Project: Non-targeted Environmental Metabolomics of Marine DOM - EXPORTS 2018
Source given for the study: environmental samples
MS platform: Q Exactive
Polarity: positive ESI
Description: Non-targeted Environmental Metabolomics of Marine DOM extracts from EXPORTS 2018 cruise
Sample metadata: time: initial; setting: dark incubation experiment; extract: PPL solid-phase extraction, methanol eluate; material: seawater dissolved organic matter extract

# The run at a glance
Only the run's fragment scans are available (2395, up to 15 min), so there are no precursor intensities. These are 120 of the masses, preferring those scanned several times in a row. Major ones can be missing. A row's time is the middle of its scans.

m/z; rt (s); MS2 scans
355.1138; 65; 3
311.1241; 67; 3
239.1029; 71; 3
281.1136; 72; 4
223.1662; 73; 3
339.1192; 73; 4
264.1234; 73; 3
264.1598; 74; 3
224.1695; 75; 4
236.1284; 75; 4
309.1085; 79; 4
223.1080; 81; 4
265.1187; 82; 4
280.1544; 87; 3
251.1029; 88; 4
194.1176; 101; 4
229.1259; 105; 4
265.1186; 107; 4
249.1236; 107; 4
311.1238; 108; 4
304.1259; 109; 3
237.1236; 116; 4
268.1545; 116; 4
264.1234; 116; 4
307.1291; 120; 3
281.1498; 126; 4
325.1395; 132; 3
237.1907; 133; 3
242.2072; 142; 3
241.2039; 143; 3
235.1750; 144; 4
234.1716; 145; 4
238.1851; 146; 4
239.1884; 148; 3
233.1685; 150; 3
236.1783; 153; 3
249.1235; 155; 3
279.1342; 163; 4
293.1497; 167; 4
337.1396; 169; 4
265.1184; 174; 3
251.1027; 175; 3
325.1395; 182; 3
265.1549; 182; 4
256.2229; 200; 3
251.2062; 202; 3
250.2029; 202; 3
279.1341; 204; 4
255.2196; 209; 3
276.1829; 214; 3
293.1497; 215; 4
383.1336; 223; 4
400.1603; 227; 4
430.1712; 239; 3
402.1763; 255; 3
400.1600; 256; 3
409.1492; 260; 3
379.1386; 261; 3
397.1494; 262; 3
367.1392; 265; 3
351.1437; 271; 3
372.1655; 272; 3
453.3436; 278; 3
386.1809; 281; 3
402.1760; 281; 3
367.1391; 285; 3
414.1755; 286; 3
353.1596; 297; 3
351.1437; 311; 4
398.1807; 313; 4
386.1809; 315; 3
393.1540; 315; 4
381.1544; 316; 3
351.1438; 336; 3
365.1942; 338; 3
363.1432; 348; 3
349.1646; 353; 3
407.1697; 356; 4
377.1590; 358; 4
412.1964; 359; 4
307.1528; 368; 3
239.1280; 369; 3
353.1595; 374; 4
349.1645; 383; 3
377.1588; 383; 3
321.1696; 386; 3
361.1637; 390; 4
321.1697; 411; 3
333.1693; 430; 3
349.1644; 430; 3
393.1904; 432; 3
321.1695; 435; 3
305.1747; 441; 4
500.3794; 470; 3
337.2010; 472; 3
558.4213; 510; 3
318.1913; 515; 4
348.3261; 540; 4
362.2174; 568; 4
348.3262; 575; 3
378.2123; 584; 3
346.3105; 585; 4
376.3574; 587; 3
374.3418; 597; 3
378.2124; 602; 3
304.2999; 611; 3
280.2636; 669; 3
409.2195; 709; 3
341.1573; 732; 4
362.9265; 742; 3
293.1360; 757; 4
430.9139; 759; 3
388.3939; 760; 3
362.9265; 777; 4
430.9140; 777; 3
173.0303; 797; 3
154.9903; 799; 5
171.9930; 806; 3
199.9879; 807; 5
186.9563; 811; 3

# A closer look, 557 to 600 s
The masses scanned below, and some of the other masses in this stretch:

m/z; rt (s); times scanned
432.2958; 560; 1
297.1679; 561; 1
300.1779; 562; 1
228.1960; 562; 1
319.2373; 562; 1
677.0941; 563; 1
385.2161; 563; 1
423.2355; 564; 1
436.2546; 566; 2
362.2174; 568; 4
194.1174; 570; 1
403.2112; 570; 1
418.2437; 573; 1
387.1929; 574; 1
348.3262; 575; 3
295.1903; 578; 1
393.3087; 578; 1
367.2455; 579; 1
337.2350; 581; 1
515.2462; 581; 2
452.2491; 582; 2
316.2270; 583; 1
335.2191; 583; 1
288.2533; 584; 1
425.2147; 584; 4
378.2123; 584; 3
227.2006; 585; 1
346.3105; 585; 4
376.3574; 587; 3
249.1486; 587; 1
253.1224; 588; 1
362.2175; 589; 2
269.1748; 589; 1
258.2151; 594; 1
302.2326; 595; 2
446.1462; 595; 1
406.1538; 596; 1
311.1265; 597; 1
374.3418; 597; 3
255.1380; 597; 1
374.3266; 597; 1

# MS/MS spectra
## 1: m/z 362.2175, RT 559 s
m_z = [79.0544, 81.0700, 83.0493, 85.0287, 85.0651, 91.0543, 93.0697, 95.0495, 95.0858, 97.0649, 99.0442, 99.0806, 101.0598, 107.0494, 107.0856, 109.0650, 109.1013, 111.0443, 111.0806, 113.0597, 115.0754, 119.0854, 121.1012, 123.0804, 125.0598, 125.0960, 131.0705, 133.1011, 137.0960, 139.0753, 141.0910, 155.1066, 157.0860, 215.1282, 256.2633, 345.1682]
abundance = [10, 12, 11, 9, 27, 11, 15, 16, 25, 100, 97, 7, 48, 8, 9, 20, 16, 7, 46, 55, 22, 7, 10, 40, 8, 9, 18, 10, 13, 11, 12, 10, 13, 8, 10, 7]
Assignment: C17H32NO7+; most likely C17H28O7 as [M+NH4]+. No structure assigned. Estimated probability 0.84.
Annotated peaks: m/z 79.0544 C6H7+; m/z 81.0700 C6H9+; m/z 83.0493 C5H7O+; m/z 85.0287 C4H5O2+; m/z 85.0651 C5H9O+; m/z 91.0543 C7H7+; m/z 93.0697 C7H9+; m/z 95.0495 C6H7O+; m/z 95.0858 C7H11+; m/z 97.0649 C6H9O+; m/z 99.0442 C5H7O2+; m/z 99.0806 C6H11O+; m/z 101.0598 C5H9O2+; m/z 107.0494 C7H7O+; m/z 107.0856 C8H11+; m/z 109.0650 C7H9O+; m/z 109.1013 C8H13+; m/z 111.0443 C6H7O2+; m/z 111.0806 C7H11O+; m/z 113.0597 C6H9O2+; m/z 115.0754 C6H11O2+; m/z 119.0854 C9H11+; m/z 121.1012 C9H13+; m/z 125.0598 C7H9O2+; m/z 125.0960 C8H13O+; m/z 131.0705 C6H11O3+; m/z 133.1011 C10H13+; m/z 137.0960 C9H13O+; m/z 139.0753 C8H11O2+; m/z 141.0910 C8H13O2+; m/z 155.1066 C9H15O2+; m/z 157.0860 C8H13O3+; m/z 215.1282 C11H19O4+

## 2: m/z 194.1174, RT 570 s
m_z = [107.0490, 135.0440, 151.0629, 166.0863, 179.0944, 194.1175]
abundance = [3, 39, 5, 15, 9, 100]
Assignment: Ion formula C11H16NO2+; adduct and structure open. Estimated probability 1.00.
Ranked candidates: 24% Ethyl 4-(dimethylamino)benzoate, CCOC(=O)c1ccc(N(C)C)cc1 as [M+H]+; 7% 2-ethoxy-4-[1-hydroxy-2-(methylamino)ethyl]phenol, CCOc1cc(C(O)CNC)ccc1O as [M+H-H2O]+; 69% something else
Annotated peaks: m/z 107.0490 C7H7O+ loss of C4H9NO; m/z 135.0440 C8H7O2+ loss of C3H9N; m/z 151.0629 C8H9NO2+•; m/z 166.0863 C9H12NO2+ loss of C2H4; m/z 179.0944 C10H13NO2+•; m/z 194.1175 C11H16NO2+ (precursor)

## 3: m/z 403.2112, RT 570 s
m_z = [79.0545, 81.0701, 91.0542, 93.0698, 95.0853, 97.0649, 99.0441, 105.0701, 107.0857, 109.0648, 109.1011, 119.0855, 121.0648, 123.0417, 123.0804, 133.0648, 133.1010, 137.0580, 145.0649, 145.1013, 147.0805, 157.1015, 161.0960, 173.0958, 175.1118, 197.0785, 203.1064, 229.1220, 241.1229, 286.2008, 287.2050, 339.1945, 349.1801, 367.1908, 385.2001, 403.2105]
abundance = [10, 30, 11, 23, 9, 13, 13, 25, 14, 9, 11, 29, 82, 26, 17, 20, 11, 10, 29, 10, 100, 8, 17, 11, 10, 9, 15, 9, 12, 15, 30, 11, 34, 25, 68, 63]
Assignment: Ion formula C23H31O6+; adduct and structure open. Estimated probability 1.00.
Annotated peaks: m/z 79.0545 C6H7+; m/z 81.0701 C6H9+; m/z 91.0542 C7H7+; m/z 93.0698 C7H9+; m/z 95.0853 C7H11+; m/z 97.0649 C6H9O+; m/z 99.0441 C5H7O2+; m/z 105.0701 C8H9+; m/z 107.0857 C8H11+; m/z 109.0648 C7H9O+; m/z 109.1011 C8H13+; m/z 119.0855 C9H11+; m/z 121.0648 C8H9O+; m/z 133.0648 C9H9O+; m/z 133.1010 C10H13+; m/z 145.0649 C10H9O+; m/z 145.1013 C11H13+; m/z 147.0805 C10H11O+; m/z 157.1015 C12H13+; m/z 161.0960 C11H13O+; m/z 173.0958 C12H13O+; m/z 175.1118 C12H15O+; m/z 203.1064 C13H15O2+; m/z 229.1220 C15H17O2+; m/z 241.1229 C16H17O2+; m/z 349.1801 C23H25O3+ loss of 3 H2O; m/z 367.1908 C23H27O4+ loss of 2 H2O; m/z 385.2001 C23H29O5+ loss of H2O; m/z 403.2105 C23H31O6+ (precursor)

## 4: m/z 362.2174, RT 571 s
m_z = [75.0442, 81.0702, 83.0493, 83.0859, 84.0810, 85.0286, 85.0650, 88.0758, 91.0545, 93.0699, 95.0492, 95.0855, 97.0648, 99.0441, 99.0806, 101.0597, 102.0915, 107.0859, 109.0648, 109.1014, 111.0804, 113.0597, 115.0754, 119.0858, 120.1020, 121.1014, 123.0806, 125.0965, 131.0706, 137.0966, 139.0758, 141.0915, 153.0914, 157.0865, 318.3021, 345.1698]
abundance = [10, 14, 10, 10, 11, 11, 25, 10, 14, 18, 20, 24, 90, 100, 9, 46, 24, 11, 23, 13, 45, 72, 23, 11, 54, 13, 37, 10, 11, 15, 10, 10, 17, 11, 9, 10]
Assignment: Ion formula C17H32NO7+; adduct and structure open. Estimated probability 0.97.
Annotated peaks: m/z 75.0442 C3H7O2+; m/z 81.0702 C6H9+; m/z 83.0493 C5H7O+; m/z 83.0859 C6H11+; m/z 85.0286 C4H5O2+; m/z 85.0650 C5H9O+; m/z 91.0545 C7H7+; m/z 93.0699 C7H9+; m/z 95.0492 C6H7O+; m/z 95.0855 C7H11+; m/z 97.0648 C6H9O+; m/z 99.0441 C5H7O2+; m/z 99.0806 C6H11O+; m/z 101.0597 C5H9O2+; m/z 107.0859 C8H11+; m/z 109.0648 C7H9O+; m/z 109.1014 C8H13+; m/z 111.0804 C7H11O+; m/z 113.0597 C6H9O2+; m/z 115.0754 C6H11O2+; m/z 119.0858 C9H11+; m/z 121.1014 C9H13+; m/z 125.0965 C8H13O+; m/z 131.0706 C6H11O3+; m/z 137.0966 C9H13O+; m/z 139.0758 C8H11O2+; m/z 141.0915 C8H13O2+; m/z 153.0914 C9H13O2+; m/z 157.0865 C8H13O3+

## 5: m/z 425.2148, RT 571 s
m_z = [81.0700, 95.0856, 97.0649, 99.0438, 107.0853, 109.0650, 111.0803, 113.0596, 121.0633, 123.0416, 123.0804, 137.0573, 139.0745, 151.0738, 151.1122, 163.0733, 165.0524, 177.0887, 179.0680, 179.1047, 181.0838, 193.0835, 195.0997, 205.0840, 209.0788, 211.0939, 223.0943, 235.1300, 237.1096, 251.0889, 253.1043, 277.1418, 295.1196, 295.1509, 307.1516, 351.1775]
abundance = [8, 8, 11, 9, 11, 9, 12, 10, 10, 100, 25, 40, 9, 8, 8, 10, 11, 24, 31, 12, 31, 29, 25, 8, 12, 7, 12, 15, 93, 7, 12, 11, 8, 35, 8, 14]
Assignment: C20H34NaO8+; most likely C20H34O8 as [M+Na]+. No structure assigned. Estimated probability 0.90.
Annotated peaks: m/z 81.0700 C6H9+; m/z 95.0856 C7H11+; m/z 97.0649 C6H9O+; m/z 99.0438 C5H7O2+; m/z 107.0853 C8H11+; m/z 109.0650 C7H9O+; m/z 111.0803 C7H11O+; m/z 113.0596 C6H9O2+; m/z 121.0633 C6H10NaO+; m/z 123.0416 C5H8NaO2+; m/z 137.0573 C6H10NaO2+; m/z 139.0745 C8H11O2+; m/z 151.0738 C7H12NaO2+; m/z 151.1122 C10H15O+; m/z 163.0733 C8H12NaO2+; m/z 165.0524 C7H10NaO3+; m/z 177.0887 C9H14NaO2+; m/z 179.0680 C8H12NaO3+; m/z 179.1047 C9H16NaO2+; m/z 181.0838 C8H14NaO3+; m/z 193.0835 C9H14NaO3+; m/z 195.0997 C9H16NaO3+; m/z 205.0840 C10H14NaO3+; m/z 209.0788 C9H14NaO4+; m/z 211.0939 C9H16NaO4+; m/z 223.0943 C10H16NaO4+; m/z 235.1300 C12H20NaO3+; m/z 237.1096 C11H18NaO4+; m/z 251.0889 C11H16NaO5+; m/z 253.1043 C11H18NaO5+; m/z 277.1418 C14H22NaO4+; m/z 295.1509 C14H24NaO5+; m/z 307.1516 C15H24NaO5+; m/z 351.1775 C17H28NaO6+ loss of C3H6O2

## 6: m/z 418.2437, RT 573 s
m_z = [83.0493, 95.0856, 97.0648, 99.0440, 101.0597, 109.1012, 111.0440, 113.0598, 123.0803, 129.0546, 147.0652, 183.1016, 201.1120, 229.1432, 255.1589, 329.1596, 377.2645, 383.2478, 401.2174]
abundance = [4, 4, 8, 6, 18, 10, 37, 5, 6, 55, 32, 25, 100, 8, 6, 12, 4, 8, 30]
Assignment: Ion formula C20H36NO8+; adduct and structure open. Estimated probability 1.00.
Annotated peaks: m/z 83.0493 C5H7O+; m/z 95.0856 C7H11+; m/z 97.0648 C6H9O+; m/z 99.0440 C5H7O2+; m/z 101.0597 C5H9O2+; m/z 109.1012 C8H13+; m/z 111.0440 C6H7O2+; m/z 113.0598 C6H9O2+; m/z 129.0546 C6H9O3+; m/z 147.0652 C6H11O4+; m/z 183.1016 C10H15O3+; m/z 201.1120 C10H17O4+; m/z 229.1432 C12H21O4+; m/z 255.1589 C14H23O4+; m/z 329.1596 C16H25O7+ loss of C4H11NO; m/z 401.2174 C20H33O8+ loss of NH3

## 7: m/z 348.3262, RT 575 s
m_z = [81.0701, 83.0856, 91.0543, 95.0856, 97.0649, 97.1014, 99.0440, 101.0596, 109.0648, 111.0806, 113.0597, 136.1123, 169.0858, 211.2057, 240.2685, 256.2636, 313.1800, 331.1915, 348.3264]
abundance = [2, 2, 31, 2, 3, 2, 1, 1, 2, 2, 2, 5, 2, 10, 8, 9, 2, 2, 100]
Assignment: Ion formula C23H42NO+; adduct and structure open. Estimated probability 1.00.
Ranked candidates for C23H42NO [M]+: 5% CCCCCCCCCCCCCC(O)[N+](C)(C)Cc1ccccc1 (in silico); 3% benzyl-(1-hydroxytetradecan-2-yl)-dimethylazanium, CCCCCCCCCCCCC(CO)[N+](C)(C)Cc1ccccc1; 3% CCCCCCCCCCC(O)CCC[N+](C)(C)Cc1ccccc1 (in silico); 3% CCCCCCCCCCCCC(O)C[N+](C)(C)Cc1ccccc1 (in silico); 86% something else
Annotated peaks: m/z 81.0701 C6H9+; m/z 83.0856 C6H11+; m/z 91.0543 C7H7+; m/z 95.0856 C7H11+; m/z 97.0649 C6H9O+; m/z 97.1014 C7H13+; m/z 109.0648 C7H9O+; m/z 111.0806 C7H11O+; m/z 136.1123 C9H14N+; m/z 211.2057 C14H27O+; m/z 240.2685 C16H34N+; m/z 256.2636 C16H34NO+ loss of C7H8; m/z 348.3264 C23H42NO+ (precursor)

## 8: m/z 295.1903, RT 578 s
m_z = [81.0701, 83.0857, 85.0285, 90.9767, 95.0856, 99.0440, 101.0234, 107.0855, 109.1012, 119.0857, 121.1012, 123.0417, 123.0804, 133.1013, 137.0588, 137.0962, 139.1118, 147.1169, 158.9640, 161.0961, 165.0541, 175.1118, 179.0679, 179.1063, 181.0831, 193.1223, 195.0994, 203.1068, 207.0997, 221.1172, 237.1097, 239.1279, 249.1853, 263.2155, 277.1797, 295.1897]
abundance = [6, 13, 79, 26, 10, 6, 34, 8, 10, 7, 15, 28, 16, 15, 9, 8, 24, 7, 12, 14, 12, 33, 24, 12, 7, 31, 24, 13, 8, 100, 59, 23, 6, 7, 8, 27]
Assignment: Ion formula C17H27O4+; adduct and structure open. Estimated probability 1.00.
Annotated peaks: m/z 81.0701 C6H9+; m/z 83.0857 C6H11+; m/z 85.0285 C4H5O2+; m/z 95.0856 C7H11+; m/z 99.0440 C5H7O2+; m/z 101.0234 C4H5O3+; m/z 107.0855 C8H11+; m/z 109.1012 C8H13+; m/z 119.0857 C9H11+; m/z 121.1012 C9H13+; m/z 133.1013 C10H13+; m/z 137.0962 C9H13O+; m/z 139.1118 C9H15O+; m/z 147.1169 C11H15+; m/z 161.0961 C11H13O+; m/z 165.0541 C9H9O3+; m/z 175.1118 C12H15O+; m/z 179.1063 C11H15O2+; m/z 193.1223 C12H17O2+; m/z 221.1172 C13H17O3+ loss of C4H10O; m/z 239.1279 C13H19O4+ loss of C4H8; m/z 249.1853 C16H25O2+ loss of CH2O2; m/z 277.1797 C17H25O3+ loss of H2O; m/z 295.1897 C17H27O4+ (precursor)

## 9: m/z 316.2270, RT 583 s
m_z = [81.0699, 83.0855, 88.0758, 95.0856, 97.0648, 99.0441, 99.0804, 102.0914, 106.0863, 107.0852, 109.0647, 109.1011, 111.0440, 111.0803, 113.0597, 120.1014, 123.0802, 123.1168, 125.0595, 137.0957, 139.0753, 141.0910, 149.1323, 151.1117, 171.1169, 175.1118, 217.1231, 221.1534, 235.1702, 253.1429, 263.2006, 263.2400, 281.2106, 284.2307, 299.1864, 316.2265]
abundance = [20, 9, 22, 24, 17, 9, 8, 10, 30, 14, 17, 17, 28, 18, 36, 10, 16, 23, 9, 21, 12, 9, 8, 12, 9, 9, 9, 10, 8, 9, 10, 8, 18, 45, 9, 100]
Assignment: Tentative composition C20H30NO2+. Estimated probability 0.59.
Annotated peaks: m/z 81.0699 C6H9+; m/z 83.0855 C6H11+; m/z 88.0758 C4H10NO+; m/z 95.0856 C7H11+; m/z 97.0648 C6H9O+; m/z 99.0441 C5H7O2+; m/z 99.0804 C6H11O+; m/z 102.0914 C5H12NO+; m/z 106.0863 C4H12NO2+; m/z 107.0852 C8H11+; m/z 109.0647 C7H9O+; m/z 109.1011 C8H13+; m/z 111.0440 C6H7O2+; m/z 111.0803 C7H11O+; m/z 113.0597 C6H9O2+; m/z 120.1014 C5H14NO2+; m/z 123.1168 C9H15+; m/z 125.0595 C7H9O2+; m/z 137.0957 C9H13O+; m/z 139.0753 C8H11O2+; m/z 141.0910 C8H13O2+; m/z 149.1323 C11H17+; m/z 151.1117 C10H15O+; m/z 171.1169 C13H15+; m/z 175.1118 C12H15O+; m/z 217.1231 C14H17O2+ loss of C6H13N; m/z 221.1534 C14H21O2+ loss of C6H9N; m/z 235.1702 C15H23O2+ loss of C5H7N; m/z 263.2006 C17H27O2+ loss of C3H3N; m/z 316.2265 C20H30NO2+ (precursor)

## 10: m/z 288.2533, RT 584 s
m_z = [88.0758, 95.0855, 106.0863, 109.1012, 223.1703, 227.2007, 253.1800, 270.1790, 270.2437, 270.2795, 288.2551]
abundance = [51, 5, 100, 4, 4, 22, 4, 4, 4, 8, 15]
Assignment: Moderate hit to Lauryl diethanolamide, C(CCC)CCCCCCCC(=O)N(CCO)CCO; C16H33NO3 as [M+H]+. The formula is firmer than the structure. Branching and double-bond position are not determined by this spectrum.
Annotated peaks: m/z 88.0758 C4H10NO+; m/z 95.0855 C7H11+; m/z 106.0863 C4H12NO2+; m/z 109.1012 C8H13+; m/z 227.2007 C14H27O2+ loss of C2H7NO; m/z 270.2437 C16H32NO2+ loss of H2O; m/z 288.2551 C16H34NO3+ (precursor)

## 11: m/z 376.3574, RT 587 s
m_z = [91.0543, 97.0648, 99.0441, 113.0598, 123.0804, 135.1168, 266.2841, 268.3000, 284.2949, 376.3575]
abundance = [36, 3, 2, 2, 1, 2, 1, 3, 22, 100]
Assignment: C25H46NO+; most likely C25H46NO as [M]+. No structure assigned. Estimated probability 0.85.
Annotated peaks: m/z 91.0543 C7H7+; m/z 97.0648 C6H9O+; m/z 135.1168 C10H15+; m/z 266.2841 C18H36N+; m/z 268.3000 C18H38N+; m/z 284.2949 C18H38NO+ loss of C7H8; m/z 376.3575 C25H46NO+ (precursor)

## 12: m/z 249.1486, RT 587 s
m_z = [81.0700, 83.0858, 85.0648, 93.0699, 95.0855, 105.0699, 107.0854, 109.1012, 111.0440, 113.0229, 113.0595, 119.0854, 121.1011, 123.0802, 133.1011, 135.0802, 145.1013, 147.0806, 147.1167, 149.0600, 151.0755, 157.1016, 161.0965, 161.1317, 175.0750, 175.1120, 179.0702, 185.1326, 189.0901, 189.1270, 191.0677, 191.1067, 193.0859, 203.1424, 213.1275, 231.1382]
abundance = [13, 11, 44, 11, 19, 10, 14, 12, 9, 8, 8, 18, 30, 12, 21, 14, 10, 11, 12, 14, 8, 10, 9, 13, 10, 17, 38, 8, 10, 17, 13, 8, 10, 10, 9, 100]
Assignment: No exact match. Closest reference: 9a-hydroxy-3,4a,5-trimethyl-5,6,7,8,8a,9-hexahydro-4H-benzo[f][1]benzofuran-2-one, CC1=C2CC3(C)C(C)CCCC3CC2(O)OC1=O ([M+H-H2O]+ 233.1536), shifted by +15.9949 (+O). 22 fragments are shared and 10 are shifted. That gives C15H21O3+. Treat the relationship as a lead only.
Annotated peaks: m/z 81.0700 C6H9+; m/z 83.0858 C6H11+; m/z 85.0648 C5H9O+; m/z 93.0699 C7H9+; m/z 95.0855 C7H11+; m/z 105.0699 C8H9+; m/z 107.0854 C8H11+; m/z 109.1012 C8H13+; m/z 111.0440 C6H7O2+; m/z 119.0854 C9H11+; m/z 121.1011 C9H13+; m/z 133.1011 C10H13+; m/z 135.0802 C9H11O+; m/z 145.1013 C11H13+; m/z 147.0806 C10H11O+; m/z 147.1167 C11H15+; m/z 149.0600 C9H9O2+; m/z 151.0755 C9H11O2+ loss of C6H10O; m/z 161.0965 C11H13O+ loss of C4H8O2; m/z 175.0750 C11H11O2+ loss of C4H10O; m/z 175.1120 C12H15O+ loss of C3H6O2; m/z 179.0702 C10H11O3+ loss of C5H10; m/z 191.1067 C12H15O2+ loss of C3H6O; m/z 193.0859 C11H13O3+ loss of C4H8; m/z 203.1424 C14H19O+ loss of CH2O2; m/z 213.1275 C15H17O+ loss of 2 H2O; m/z 231.1382 C15H19O2+ loss of H2O

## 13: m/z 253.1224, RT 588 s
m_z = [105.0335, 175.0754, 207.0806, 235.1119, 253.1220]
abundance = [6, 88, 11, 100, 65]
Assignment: C17H17O2+; most likely C17H16O2 as [M+H]+. No structure assigned. Estimated probability 0.99.
Annotated peaks: m/z 105.0335 C7H5O+; m/z 175.0754 C11H11O2+ loss of C6H6; m/z 207.0806 C15H11O+ loss of C2H6O; m/z 235.1119 C17H15O+ loss of H2O; m/z 253.1220 C17H17O2+ (precursor)

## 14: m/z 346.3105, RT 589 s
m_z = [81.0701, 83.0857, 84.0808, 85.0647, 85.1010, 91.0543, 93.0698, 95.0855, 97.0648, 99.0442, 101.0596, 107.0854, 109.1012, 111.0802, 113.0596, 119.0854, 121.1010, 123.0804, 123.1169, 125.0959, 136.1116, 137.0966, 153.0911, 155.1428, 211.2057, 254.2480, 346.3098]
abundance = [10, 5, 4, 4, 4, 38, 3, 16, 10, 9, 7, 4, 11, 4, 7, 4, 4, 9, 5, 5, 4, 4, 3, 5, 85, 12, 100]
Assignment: Ion formula C23H40NO+; adduct and structure open. Estimated probability 0.97. Class: Benzene and substituted derivatives.
Ranked candidates for C23H40NO [M]+: 12% CCCCCCCCCC(=O)CCCC[N+](C)(C)Cc1ccccc1 (in silico); 88% something else
Annotated peaks: m/z 81.0701 C6H9+; m/z 83.0857 C6H11+; m/z 84.0808 C5H10N+; m/z 85.0647 C5H9O+; m/z 85.1010 C6H13+; m/z 91.0543 C7H7+; m/z 93.0698 C7H9+; m/z 95.0855 C7H11+; m/z 97.0648 C6H9O+; m/z 107.0854 C8H11+; m/z 109.1012 C8H13+; m/z 111.0802 C7H11O+; m/z 119.0854 C9H11+; m/z 121.1010 C9H13+; m/z 123.1169 C9H15+; m/z 125.0959 C8H13O+; m/z 136.1116 C9H14N+; m/z 137.0966 C9H13O+; m/z 155.1428 C10H19O+; m/z 211.2057 C14H27O+; m/z 254.2480 C16H32NO+ loss of C7H8; m/z 346.3098 C23H40NO+ (precursor)

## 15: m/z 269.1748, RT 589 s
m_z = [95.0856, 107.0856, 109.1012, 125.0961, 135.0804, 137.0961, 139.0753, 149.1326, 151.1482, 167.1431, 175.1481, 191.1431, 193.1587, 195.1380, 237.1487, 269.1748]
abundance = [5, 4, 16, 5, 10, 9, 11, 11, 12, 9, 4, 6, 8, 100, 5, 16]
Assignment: C15H25O4+; most likely C15H24O4 as [M+H]+. No structure assigned. Estimated probability 0.91.
Annotated peaks: m/z 95.0856 C7H11+; m/z 107.0856 C8H11+; m/z 109.1012 C8H13+; m/z 125.0961 C8H13O+; m/z 135.0804 C9H11O+; m/z 137.0961 C9H13O+; m/z 139.0753 C8H11O2+; m/z 149.1326 C11H17+; m/z 151.1482 C11H19+; m/z 167.1431 C11H19O+; m/z 175.1481 C13H19+ loss of C2H6O4; m/z 191.1431 C13H19O+ loss of C2H6O3; m/z 193.1587 C13H21O+ loss of C2H4O3; m/z 195.1380 C12H19O2+ loss of C3H6O2; m/z 237.1487 C14H21O3+ loss of CH4O; m/z 269.1748 C15H25O4+ (precursor)

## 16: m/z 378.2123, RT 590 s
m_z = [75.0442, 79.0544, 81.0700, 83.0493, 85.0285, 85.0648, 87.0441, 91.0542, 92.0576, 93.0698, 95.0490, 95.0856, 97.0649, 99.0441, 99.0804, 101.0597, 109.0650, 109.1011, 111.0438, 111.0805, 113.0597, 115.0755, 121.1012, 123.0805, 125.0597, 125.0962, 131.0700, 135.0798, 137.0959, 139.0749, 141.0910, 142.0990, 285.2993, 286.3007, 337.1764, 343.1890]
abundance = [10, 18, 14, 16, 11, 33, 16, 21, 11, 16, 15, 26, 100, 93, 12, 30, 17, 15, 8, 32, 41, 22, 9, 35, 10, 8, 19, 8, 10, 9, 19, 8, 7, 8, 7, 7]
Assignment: C17H32NO8+; most likely C17H28O8 as [M+NH4]+. No structure assigned. Estimated probability 0.83.
Ranked candidates for C17H28O8 [M+NH4]+: 42% C(OCC(COCC1CO1)(COCC1CO1)COCC1CO1)C1CO1; 4% O=CCCOCC(COCCC=O)(COCCC=O)COCCC=O; 54% something else
Annotated peaks: m/z 75.0442 C3H7O2+; m/z 79.0544 C6H7+; m/z 81.0700 C6H9+; m/z 83.0493 C5H7O+; m/z 85.0285 C4H5O2+; m/z 85.0648 C5H9O+; m/z 87.0441 C4H7O2+; m/z 91.0542 C7H7+; m/z 93.0698 C7H9+; m/z 95.0490 C6H7O+; m/z 95.0856 C7H11+; m/z 97.0649 C6H9O+; m/z 99.0441 C5H7O2+; m/z 99.0804 C6H11O+; m/z 101.0597 C5H9O2+; m/z 109.0650 C7H9O+; m/z 109.1011 C8H13+; m/z 111.0438 C6H7O2+; m/z 111.0805 C7H11O+; m/z 113.0597 C6H9O2+; m/z 115.0755 C6H11O2+; m/z 121.1012 C9H13+; m/z 125.0597 C7H9O2+; m/z 125.0962 C8H13O+; m/z 131.0700 C6H11O3+; m/z 135.0798 C9H11O+; m/z 137.0959 C9H13O+; m/z 139.0749 C8H11O2+; m/z 141.0910 C8H13O2+

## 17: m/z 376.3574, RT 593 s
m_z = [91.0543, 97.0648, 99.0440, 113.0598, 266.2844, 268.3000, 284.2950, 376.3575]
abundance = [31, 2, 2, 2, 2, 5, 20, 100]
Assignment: C25H46NO+; most likely C25H46NO as [M]+. No structure assigned. Estimated probability 0.84.
Annotated peaks: m/z 91.0543 C7H7+; m/z 97.0648 C6H9O+; m/z 266.2844 C18H36N+; m/z 268.3000 C18H38N+; m/z 284.2950 C18H38NO+ loss of C7H8; m/z 376.3575 C25H46NO+ (precursor)

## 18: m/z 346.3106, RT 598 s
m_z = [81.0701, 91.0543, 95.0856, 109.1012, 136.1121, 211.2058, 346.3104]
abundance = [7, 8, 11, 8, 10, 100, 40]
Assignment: C23H40NO+; most likely C23H40NO as [M]+. No structure assigned. Estimated probability 0.98.
Ranked candidates for C23H40NO [M]+: 17% CCCCCCCCCCC(=O)CCC[N+](C)(C)Cc1ccccc1 (in silico); 83% something else
Annotated peaks: m/z 81.0701 C6H9+; m/z 91.0543 C7H7+; m/z 95.0856 C7H11+; m/z 109.1012 C8H13+; m/z 136.1121 C9H14N+; m/z 211.2058 C14H27O+; m/z 346.3104 C23H40NO+ (precursor)

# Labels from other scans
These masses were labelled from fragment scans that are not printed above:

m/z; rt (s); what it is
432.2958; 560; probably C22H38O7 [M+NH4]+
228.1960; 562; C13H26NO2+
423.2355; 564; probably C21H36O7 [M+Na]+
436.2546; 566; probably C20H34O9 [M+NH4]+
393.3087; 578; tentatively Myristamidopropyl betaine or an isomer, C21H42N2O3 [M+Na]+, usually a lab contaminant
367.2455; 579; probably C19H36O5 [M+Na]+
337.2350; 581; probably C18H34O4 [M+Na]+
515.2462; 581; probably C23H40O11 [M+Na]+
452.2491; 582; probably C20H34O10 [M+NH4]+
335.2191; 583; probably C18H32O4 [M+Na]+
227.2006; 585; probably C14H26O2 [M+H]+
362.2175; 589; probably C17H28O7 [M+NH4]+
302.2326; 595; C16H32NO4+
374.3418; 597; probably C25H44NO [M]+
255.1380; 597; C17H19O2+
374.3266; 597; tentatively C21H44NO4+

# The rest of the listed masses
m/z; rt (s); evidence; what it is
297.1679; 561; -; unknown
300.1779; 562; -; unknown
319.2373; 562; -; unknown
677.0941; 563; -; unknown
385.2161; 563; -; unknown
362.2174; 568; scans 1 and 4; probably C17H28O7 [M+NH4]+
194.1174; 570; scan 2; C11H16NO2+
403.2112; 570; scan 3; C23H31O6+
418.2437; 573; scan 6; C20H36NO8+
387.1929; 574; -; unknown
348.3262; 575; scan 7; C23H42NO+
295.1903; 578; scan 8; C17H27O4+
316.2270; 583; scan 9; tentatively C20H30NO2+
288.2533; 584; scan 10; tentatively Lauryl diethanolamide or an isomer, C16H33NO3 [M+H]+, usually a lab contaminant
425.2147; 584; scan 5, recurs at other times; probably C20H34O8 [M+Na]+ (perhaps background, or a peak's tail)
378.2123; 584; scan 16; probably C17H28O8 [M+NH4]+
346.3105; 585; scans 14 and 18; probably C23H40NO [M]+
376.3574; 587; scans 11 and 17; probably C25H46NO [M]+
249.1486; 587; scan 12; C15H21O3+
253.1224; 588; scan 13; probably C17H16O2 [M+H]+
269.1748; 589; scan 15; probably C15H24O4 [M+H]+
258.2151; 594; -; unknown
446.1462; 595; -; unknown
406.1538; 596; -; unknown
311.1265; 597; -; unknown